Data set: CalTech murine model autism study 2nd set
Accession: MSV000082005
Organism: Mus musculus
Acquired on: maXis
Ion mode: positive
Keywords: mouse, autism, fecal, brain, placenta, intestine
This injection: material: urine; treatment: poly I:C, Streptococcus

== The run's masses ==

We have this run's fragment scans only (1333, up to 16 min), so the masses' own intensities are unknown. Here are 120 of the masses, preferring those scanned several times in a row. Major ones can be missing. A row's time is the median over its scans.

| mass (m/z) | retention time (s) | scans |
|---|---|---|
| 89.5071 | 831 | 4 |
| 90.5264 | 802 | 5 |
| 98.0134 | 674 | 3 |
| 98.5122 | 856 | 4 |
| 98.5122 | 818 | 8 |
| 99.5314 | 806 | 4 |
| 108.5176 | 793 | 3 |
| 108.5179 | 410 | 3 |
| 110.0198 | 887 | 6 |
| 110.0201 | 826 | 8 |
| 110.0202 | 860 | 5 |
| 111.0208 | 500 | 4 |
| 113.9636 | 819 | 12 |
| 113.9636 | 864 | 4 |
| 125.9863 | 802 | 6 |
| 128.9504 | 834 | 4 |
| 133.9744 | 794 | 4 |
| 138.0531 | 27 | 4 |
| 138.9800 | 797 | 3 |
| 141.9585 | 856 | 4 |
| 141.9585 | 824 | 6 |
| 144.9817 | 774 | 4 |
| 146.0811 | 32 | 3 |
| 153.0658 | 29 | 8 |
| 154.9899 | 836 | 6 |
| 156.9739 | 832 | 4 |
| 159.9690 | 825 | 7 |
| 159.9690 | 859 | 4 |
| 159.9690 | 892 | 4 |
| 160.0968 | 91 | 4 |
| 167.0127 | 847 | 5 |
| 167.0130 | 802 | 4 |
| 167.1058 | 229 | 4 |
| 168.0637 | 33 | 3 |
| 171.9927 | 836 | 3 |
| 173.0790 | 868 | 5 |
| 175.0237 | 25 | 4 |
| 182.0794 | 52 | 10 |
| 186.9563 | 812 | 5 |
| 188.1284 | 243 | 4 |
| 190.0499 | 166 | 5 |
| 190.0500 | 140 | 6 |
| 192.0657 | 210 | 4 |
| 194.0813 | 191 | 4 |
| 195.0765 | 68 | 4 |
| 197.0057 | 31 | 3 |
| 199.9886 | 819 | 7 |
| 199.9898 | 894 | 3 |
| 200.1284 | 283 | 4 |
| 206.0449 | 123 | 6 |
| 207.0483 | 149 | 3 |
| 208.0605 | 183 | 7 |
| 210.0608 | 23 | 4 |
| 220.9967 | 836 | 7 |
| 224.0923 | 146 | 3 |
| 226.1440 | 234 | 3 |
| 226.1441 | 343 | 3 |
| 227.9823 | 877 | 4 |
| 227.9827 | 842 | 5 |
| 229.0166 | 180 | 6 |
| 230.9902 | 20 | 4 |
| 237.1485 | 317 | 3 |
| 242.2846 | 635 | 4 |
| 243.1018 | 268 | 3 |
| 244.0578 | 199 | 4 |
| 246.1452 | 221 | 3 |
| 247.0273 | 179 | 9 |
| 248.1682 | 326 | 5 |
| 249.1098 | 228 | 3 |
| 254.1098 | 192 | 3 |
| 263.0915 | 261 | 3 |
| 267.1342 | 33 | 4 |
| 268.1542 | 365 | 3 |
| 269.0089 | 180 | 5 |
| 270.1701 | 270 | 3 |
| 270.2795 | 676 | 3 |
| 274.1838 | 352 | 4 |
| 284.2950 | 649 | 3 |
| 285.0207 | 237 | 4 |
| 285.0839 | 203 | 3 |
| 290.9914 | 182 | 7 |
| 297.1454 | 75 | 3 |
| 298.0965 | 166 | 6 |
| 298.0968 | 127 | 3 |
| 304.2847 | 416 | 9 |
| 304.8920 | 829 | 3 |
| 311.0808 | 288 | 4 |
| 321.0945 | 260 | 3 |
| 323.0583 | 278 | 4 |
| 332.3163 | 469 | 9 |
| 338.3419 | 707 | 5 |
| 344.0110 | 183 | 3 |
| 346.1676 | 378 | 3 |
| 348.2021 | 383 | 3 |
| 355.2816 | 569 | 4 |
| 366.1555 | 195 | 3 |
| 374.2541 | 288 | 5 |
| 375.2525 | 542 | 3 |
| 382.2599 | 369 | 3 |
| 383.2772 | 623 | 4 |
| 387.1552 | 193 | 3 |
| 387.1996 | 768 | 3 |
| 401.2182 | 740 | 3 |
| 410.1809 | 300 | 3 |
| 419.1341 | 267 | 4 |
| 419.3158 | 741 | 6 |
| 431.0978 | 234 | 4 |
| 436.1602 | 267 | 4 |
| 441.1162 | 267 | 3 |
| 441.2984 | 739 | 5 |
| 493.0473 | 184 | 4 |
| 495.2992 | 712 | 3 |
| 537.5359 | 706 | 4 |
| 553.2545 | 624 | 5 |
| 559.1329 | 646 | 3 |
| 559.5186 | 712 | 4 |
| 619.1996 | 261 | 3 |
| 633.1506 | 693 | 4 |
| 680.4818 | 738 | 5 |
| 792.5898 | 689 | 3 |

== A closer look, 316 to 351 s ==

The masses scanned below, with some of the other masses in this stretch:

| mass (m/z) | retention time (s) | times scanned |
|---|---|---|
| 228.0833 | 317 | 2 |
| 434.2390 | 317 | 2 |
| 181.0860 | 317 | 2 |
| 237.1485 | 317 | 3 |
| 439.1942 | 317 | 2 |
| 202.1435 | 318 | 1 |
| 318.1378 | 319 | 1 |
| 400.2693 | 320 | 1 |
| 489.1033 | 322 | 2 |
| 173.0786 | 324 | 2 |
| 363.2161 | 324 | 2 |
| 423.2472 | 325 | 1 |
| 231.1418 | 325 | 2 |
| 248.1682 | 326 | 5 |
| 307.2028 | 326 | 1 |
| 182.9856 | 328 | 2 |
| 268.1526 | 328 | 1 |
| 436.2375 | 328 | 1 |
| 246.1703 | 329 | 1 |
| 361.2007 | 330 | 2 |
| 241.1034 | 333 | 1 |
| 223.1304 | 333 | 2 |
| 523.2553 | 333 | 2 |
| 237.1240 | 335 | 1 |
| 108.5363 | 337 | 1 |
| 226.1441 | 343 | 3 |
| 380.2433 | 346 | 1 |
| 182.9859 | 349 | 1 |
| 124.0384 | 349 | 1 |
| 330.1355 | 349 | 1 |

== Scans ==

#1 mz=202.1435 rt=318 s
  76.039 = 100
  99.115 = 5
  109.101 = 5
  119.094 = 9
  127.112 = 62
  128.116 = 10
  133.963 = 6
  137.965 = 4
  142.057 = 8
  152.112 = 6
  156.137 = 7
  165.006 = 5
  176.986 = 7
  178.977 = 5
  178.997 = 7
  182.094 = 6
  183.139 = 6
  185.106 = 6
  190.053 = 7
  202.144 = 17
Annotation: Losses from the precursor: C2H5NO2 to 127.112. Candidate ion formulas, none certain: C10H20NO3+, score 0.66. If right, neutral C10H19NO3, [M+H]+. Under C10H20NO3+: assigned product ions: 127.112 C8H15O+, 109.101 C8H13+, 76.039 C2H6NO2+. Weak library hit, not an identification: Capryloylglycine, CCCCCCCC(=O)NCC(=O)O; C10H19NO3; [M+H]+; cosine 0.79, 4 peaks.

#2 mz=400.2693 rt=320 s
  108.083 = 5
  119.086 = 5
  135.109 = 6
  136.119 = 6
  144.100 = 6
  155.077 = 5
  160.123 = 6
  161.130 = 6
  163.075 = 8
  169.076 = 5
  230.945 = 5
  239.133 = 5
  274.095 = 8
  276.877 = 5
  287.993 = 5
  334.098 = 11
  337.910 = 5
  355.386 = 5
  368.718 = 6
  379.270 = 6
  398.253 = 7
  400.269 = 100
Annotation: Ion formula probably C21H38NO6+. This scan alone may not settle the call.

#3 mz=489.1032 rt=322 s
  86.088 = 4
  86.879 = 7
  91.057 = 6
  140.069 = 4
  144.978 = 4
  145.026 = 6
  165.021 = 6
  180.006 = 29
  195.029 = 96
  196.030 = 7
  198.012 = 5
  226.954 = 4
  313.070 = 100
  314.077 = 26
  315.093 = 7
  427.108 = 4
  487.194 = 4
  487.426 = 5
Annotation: Ion formula probably C23H21O12+. (p = 0.89).
Annotated peaks: 314.077 C17H14O6+•; 313.070 C17H13O6+; 195.029 C9H7O5+

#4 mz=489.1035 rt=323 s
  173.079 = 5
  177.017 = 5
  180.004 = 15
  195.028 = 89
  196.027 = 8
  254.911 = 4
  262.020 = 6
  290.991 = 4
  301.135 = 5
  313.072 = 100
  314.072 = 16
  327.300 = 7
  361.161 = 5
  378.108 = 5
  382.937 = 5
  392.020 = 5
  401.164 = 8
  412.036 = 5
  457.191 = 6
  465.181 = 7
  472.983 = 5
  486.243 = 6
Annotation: Ion formula probably C23H21O12+. (p = 0.57).
Annotated peaks: 313.072 C17H13O6+; 195.028 C9H7O5+
Structure candidates for C23H20O12 [M+H]+, most likely first: O=C(O)C1OC(Oc2cc3oc4c(c(=O)c3c(O)c2O)CCc2cc(O)ccc2-4)C(O)C(O)C1O (5%); O=C(O)Cc1cc(O)cc2oc(-c3ccc(OC4OC(C(=O)O)C(O)C(O)C4O)cc3)cc(=O)c12 (in silico) (5%); other (90%)

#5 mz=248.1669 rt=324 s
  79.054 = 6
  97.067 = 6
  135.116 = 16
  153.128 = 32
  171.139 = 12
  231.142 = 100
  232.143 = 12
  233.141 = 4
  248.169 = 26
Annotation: Ion formula probably C12H26NO2S+. (p = 0.80).
Annotated peaks: 248.169 precursor; 231.142 C12H23O2S+; 171.139 C10H19O2+; 153.128 C10H17O+; 135.116 C10H15+; 79.054 C6H7+

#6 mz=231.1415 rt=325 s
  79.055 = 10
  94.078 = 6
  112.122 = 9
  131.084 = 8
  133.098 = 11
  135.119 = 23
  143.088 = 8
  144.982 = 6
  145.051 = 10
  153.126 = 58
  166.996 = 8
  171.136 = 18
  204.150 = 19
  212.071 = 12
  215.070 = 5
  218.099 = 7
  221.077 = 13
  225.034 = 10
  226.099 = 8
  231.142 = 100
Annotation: The ion is C12H23O2S+. This scan alone may not settle the call.

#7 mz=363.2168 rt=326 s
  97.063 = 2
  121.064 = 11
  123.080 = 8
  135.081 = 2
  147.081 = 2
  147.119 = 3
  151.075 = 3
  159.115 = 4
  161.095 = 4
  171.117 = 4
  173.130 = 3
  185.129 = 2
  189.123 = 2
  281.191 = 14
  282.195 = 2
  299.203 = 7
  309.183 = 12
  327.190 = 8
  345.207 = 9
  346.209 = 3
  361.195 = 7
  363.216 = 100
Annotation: The ion is C21H31O5+. This scan alone may not settle the call.

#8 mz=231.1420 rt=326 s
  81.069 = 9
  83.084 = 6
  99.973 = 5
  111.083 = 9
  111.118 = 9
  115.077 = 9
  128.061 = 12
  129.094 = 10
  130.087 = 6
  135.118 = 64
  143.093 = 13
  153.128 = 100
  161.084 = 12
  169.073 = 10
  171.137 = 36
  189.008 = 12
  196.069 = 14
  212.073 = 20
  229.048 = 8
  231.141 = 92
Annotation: Ion formula probably C12H23O2S+. Another ion of the same compound would help confirm this. (p = 0.78).
Annotated peaks: 231.141 precursor; 171.137 C10H19O2+; 153.128 C10H17O+; 135.118 C10H15+; 115.077 C6H11O2+; 111.118 C8H15+; 81.069 C6H9+

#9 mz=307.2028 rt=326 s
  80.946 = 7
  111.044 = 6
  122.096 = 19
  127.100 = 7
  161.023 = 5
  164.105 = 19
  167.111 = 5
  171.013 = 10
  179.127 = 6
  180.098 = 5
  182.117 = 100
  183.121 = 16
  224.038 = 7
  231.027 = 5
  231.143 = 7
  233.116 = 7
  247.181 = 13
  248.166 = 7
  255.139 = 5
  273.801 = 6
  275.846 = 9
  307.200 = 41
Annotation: Ion formula probably C17H27N2O3+. (p = 0.53).
Annotated peaks: 307.200 precursor; 248.166 C15H22NO2+; 247.181 C15H23N2O+; 233.116 C14H17O3+; 182.117 C10H16NO2+; 161.023 C9H5O3+; 122.096 C8H12N+; 111.044 C6H7O2+

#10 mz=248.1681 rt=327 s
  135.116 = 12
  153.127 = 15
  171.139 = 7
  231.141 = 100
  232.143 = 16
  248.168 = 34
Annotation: Ion formula probably C12H26NO2S+. (p = 0.80).
Annotated peaks: 248.168 precursor; 231.141 C12H23O2S+; 171.139 C10H19O2+; 153.127 C10H17O+; 135.116 C10H15+

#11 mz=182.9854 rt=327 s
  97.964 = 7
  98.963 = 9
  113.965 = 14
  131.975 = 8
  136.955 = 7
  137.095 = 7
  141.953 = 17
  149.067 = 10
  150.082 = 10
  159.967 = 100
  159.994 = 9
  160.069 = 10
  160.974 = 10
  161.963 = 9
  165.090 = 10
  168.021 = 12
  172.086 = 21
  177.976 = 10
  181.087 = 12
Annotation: Reads as inorganic or metal-containing ion. This scan alone may not settle the call. (p = 0.78)

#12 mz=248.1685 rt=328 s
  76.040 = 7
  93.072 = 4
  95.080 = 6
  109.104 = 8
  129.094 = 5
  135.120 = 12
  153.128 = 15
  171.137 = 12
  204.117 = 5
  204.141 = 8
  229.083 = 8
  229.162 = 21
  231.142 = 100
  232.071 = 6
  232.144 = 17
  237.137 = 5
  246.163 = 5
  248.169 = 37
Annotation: Ion formula probably C12H26NO2S+. (p = 0.54).
Annotated peaks: 248.169 precursor; 231.142 C12H23O2S+; 204.141 C10H22NOS+; 153.128 C10H17O+; 76.040 C2H6NO2+

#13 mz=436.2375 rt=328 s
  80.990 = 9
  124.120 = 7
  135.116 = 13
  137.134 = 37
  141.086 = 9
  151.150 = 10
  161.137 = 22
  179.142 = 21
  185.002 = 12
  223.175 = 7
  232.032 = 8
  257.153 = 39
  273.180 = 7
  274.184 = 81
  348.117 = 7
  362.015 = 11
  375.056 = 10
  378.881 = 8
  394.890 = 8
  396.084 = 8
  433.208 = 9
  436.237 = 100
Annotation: Losses from the precursor: C6H10O5 to 274.184. No formula scored well. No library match.

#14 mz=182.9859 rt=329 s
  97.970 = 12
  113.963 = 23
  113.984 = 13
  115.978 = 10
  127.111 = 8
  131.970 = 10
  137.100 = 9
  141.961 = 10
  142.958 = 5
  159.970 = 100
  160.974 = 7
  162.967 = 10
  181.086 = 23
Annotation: Reads as inorganic or metal-containing ion. (p = 0.80)

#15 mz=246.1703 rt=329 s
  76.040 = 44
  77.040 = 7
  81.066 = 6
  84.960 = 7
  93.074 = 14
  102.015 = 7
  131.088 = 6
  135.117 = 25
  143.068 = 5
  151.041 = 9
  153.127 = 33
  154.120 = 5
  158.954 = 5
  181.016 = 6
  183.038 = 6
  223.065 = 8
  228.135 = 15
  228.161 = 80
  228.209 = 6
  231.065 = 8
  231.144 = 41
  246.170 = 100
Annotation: No formula scored well. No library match.

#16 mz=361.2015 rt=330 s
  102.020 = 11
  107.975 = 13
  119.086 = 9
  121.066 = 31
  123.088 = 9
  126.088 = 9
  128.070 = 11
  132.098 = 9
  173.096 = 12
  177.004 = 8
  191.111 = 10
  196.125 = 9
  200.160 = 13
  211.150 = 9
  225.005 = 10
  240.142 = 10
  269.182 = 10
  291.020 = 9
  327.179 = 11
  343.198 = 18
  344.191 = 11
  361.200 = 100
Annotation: Ion formula probably C21H29O5+.

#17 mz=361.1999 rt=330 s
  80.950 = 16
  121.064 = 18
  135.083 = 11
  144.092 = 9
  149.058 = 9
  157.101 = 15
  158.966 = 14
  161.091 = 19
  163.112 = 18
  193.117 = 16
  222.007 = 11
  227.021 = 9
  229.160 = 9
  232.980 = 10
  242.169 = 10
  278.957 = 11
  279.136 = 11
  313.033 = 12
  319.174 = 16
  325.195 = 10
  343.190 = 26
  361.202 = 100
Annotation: Ion formula probably C21H29O5+.

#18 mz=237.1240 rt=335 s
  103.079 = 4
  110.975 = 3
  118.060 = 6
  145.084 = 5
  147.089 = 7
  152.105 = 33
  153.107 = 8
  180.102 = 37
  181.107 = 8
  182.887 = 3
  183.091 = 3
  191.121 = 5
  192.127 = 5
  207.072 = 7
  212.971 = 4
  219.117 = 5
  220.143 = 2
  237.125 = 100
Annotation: Ion formula probably C12H17N2O3+.

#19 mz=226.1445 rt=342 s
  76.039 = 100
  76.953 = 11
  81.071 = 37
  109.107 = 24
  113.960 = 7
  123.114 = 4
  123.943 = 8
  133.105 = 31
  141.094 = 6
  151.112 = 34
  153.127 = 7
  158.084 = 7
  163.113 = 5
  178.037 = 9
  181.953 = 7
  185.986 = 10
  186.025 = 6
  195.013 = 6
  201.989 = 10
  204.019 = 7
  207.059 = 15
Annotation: Likely formula C12H19NO3 ([M+H]+, ion C12H20NO3+). (p = 0.89). Likely class: Carboxylic acids and derivatives.
Annotated peaks: 163.113 C11H15O+; 153.127 C10H17O+; 151.112 C10H15O+; 81.071 C6H9+; 76.039 C2H6NO2+

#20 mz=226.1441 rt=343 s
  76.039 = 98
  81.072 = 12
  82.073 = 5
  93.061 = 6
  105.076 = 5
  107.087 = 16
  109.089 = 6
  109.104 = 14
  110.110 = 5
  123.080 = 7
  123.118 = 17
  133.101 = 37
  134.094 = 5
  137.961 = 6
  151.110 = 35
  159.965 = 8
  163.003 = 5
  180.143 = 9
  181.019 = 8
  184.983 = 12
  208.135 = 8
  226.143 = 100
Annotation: Likely formula C12H19NO3 ([M+H]+, ion C12H20NO3+). (p = 0.86). Likely class: Carboxylic acids and derivatives.
Annotated peaks: 226.143 precursor; 208.135 C12H18NO2+; 133.101 C10H13+; 123.118 C9H15+; 123.080 C8H11O+; 76.039 C2H6NO2+

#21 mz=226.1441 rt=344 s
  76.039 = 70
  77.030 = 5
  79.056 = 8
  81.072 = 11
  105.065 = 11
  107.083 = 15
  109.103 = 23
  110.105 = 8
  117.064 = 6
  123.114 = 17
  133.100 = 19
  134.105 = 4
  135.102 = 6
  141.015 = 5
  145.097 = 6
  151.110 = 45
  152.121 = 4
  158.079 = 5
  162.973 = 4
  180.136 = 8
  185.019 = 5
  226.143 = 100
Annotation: The ion is C12H20NO3+. This scan alone may not settle the call.

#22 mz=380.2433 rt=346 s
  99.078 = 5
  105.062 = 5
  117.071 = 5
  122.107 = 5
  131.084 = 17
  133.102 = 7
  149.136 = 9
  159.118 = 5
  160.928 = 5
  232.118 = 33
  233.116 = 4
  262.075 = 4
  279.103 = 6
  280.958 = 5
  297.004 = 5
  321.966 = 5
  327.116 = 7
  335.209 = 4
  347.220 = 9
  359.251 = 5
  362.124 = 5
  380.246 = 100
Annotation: Ion formula probably C21H34NO5+.

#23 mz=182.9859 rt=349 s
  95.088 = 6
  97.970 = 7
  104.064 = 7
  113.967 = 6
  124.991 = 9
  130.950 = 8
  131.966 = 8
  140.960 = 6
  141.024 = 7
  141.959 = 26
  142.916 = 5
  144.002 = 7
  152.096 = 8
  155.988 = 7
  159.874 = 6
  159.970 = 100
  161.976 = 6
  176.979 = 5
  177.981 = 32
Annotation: Reads as inorganic or metal-containing ion. (p = 0.80)

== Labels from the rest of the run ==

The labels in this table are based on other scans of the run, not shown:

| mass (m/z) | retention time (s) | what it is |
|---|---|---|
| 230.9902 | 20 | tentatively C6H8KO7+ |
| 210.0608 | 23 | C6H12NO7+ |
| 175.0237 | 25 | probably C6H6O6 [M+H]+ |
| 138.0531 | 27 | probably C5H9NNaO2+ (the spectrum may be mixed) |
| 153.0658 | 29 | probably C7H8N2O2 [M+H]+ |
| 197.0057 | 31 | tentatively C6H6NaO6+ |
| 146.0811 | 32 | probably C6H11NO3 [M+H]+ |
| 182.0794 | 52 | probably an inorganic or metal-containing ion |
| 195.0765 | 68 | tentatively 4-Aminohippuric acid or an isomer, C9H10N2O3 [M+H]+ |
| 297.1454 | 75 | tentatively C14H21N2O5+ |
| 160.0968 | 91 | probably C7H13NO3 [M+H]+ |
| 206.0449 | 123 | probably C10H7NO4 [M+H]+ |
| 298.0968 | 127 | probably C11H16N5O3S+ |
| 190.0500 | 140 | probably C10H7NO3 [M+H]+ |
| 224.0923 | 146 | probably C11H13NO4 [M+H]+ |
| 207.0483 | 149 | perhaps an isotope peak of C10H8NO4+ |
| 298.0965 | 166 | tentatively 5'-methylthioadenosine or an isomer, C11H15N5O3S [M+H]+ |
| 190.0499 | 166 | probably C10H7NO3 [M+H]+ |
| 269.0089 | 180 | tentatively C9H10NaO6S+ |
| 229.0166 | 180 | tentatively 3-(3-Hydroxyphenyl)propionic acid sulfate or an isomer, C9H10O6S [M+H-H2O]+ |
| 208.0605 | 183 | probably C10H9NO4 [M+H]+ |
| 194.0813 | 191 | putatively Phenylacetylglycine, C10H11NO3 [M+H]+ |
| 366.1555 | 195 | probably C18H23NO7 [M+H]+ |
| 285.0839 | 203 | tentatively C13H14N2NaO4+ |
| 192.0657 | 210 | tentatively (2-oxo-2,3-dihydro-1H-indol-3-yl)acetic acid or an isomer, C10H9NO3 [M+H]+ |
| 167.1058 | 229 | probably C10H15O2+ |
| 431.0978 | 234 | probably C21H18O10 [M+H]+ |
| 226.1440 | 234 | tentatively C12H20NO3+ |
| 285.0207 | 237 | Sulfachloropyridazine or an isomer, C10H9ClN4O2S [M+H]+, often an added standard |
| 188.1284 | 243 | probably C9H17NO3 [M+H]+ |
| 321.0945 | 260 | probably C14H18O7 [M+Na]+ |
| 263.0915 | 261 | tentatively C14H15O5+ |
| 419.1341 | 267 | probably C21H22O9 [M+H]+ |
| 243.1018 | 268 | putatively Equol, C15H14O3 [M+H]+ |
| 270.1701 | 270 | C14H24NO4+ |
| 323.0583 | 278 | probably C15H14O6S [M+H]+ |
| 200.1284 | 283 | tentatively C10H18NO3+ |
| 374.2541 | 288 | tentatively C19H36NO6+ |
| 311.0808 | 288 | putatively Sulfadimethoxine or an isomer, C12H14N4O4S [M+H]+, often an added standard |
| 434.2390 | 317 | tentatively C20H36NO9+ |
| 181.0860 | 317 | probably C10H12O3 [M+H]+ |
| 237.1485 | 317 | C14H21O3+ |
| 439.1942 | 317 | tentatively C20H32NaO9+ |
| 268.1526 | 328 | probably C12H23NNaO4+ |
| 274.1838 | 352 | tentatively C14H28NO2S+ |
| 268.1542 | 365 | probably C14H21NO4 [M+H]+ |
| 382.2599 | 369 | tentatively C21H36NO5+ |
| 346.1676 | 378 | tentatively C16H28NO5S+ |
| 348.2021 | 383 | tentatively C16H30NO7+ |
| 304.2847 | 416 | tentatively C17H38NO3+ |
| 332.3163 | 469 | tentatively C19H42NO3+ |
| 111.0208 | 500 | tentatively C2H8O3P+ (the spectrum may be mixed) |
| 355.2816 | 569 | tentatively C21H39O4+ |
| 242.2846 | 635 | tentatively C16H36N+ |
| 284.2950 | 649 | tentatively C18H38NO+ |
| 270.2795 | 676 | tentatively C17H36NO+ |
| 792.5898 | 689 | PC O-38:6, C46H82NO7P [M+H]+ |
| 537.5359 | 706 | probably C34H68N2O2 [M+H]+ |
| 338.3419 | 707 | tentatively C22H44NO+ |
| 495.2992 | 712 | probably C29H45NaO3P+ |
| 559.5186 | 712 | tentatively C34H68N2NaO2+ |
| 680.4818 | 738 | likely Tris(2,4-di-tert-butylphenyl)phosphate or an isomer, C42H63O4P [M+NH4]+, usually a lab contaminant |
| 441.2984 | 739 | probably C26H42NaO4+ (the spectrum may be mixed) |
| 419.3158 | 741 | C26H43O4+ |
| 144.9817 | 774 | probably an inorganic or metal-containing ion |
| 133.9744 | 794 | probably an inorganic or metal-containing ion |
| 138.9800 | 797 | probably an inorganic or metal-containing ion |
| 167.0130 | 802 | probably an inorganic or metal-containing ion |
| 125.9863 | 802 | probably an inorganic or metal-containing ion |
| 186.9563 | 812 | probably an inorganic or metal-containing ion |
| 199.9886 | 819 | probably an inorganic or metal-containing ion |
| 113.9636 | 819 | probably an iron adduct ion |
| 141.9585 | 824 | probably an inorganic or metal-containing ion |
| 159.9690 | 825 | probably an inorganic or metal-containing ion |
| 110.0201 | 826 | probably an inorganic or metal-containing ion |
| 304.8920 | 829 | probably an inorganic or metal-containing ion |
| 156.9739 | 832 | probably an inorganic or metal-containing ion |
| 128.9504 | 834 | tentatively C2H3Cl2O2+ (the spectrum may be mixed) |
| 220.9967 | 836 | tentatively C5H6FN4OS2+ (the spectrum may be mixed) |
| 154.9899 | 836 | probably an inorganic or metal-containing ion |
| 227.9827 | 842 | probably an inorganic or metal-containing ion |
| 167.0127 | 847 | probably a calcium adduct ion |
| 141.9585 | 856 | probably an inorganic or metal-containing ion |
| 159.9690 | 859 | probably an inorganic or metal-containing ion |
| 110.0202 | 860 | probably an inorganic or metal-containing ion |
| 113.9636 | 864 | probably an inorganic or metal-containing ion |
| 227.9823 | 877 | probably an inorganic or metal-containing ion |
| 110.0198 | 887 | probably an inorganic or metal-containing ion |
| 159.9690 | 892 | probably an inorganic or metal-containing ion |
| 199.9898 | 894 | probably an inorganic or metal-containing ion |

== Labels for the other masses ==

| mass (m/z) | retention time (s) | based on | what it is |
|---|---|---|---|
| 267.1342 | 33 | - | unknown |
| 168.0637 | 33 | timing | probably [M+Na]+ of the molecule that gives 146.0811 (C6H11NO3) |
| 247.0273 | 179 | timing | probably [M+H]+ of the molecule that gives 229.0166 (tentatively 3-(3-Hydroxyphenyl)propionic acid sulfate or an isomer) |
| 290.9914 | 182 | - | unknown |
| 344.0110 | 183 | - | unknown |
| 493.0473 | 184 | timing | probably [2M+H]+ of the molecule that gives 229.0166 (tentatively 3-(3-Hydroxyphenyl)propionic acid sulfate or an isomer) |
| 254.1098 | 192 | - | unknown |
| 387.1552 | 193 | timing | probably [2M+H]+ of the molecule that gives 194.0813 (putatively Phenylacetylglycine) |
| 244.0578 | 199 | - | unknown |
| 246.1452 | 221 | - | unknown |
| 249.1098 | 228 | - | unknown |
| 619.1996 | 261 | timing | probably [2M+Na]+ of the molecule that gives 321.0945 (C14H18O7) |
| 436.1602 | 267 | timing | probably [M+NH4]+ of the molecule that gives 419.1341 (C21H22O9) |
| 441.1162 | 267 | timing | probably [M+Na]+ of the molecule that gives 419.1341 (C21H22O9) |
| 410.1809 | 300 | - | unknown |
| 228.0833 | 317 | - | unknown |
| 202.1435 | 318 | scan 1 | unknown |
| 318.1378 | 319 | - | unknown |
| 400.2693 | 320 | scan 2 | tentatively C21H38NO6+ |
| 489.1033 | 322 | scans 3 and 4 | tentatively C23H21O12+ |
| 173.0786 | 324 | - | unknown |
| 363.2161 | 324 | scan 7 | probably C21H31O5+ |
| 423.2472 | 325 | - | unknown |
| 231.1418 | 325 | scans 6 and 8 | probably C12H23O2S+ |
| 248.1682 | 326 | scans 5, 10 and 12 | tentatively C12H26NO2S+ |
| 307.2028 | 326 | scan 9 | tentatively C17H27N2O3+ |
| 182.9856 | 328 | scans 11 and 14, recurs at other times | probably an inorganic or metal-containing ion (perhaps background, or a peak's tail) |
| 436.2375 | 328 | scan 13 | unknown |
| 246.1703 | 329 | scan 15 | unknown |
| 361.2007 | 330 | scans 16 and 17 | tentatively C21H29O5+ |
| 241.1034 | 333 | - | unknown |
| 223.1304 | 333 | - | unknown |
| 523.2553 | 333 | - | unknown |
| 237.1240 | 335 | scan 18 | tentatively C12H17N2O3+ |
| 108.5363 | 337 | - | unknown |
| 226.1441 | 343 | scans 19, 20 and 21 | probably C12H19NO3 [M+H]+ |
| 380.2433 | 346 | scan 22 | tentatively C21H34NO5+ |
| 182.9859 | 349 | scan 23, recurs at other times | probably an inorganic or metal-containing ion (perhaps background, or a peak's tail) |
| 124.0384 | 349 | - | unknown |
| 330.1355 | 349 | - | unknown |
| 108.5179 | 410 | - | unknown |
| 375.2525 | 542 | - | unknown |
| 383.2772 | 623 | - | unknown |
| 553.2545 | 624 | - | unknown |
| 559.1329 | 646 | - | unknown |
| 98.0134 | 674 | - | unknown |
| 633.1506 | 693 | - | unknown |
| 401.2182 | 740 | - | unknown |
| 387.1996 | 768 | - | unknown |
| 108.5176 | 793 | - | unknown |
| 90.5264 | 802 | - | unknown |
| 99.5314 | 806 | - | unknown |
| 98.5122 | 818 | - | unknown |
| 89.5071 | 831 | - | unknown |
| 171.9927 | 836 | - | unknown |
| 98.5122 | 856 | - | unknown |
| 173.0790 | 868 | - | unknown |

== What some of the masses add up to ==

- At 32 s, 2 masses probably come from one molecule, C6H11NO3: 146.0811 [M+H]+ and 168.0637 [M+Na]+.
- At 180 s, 3 masses probably come from one molecule, tentatively 3-(3-Hydroxyphenyl)propionic acid sulfate or an isomer (C9H10O6S): 229.0166 [M+H-H2O]+, 247.0273 [M+H]+ and 493.0473 [2M+H]+.
- At 191 s, 2 masses probably come from one molecule, putatively Phenylacetylglycine (C10H11NO3): 194.0813 [M+H]+ and 387.1552 [2M+H]+.
- At 260 s, 2 masses probably come from one molecule, C14H18O7: 321.0945 [M+Na]+ and 619.1996 [2M+Na]+.
- At 267 s, 3 masses probably come from one molecule, C21H22O9: 419.1341 [M+H]+, 441.1162 [M+Na]+ and 436.1602 [M+NH4]+.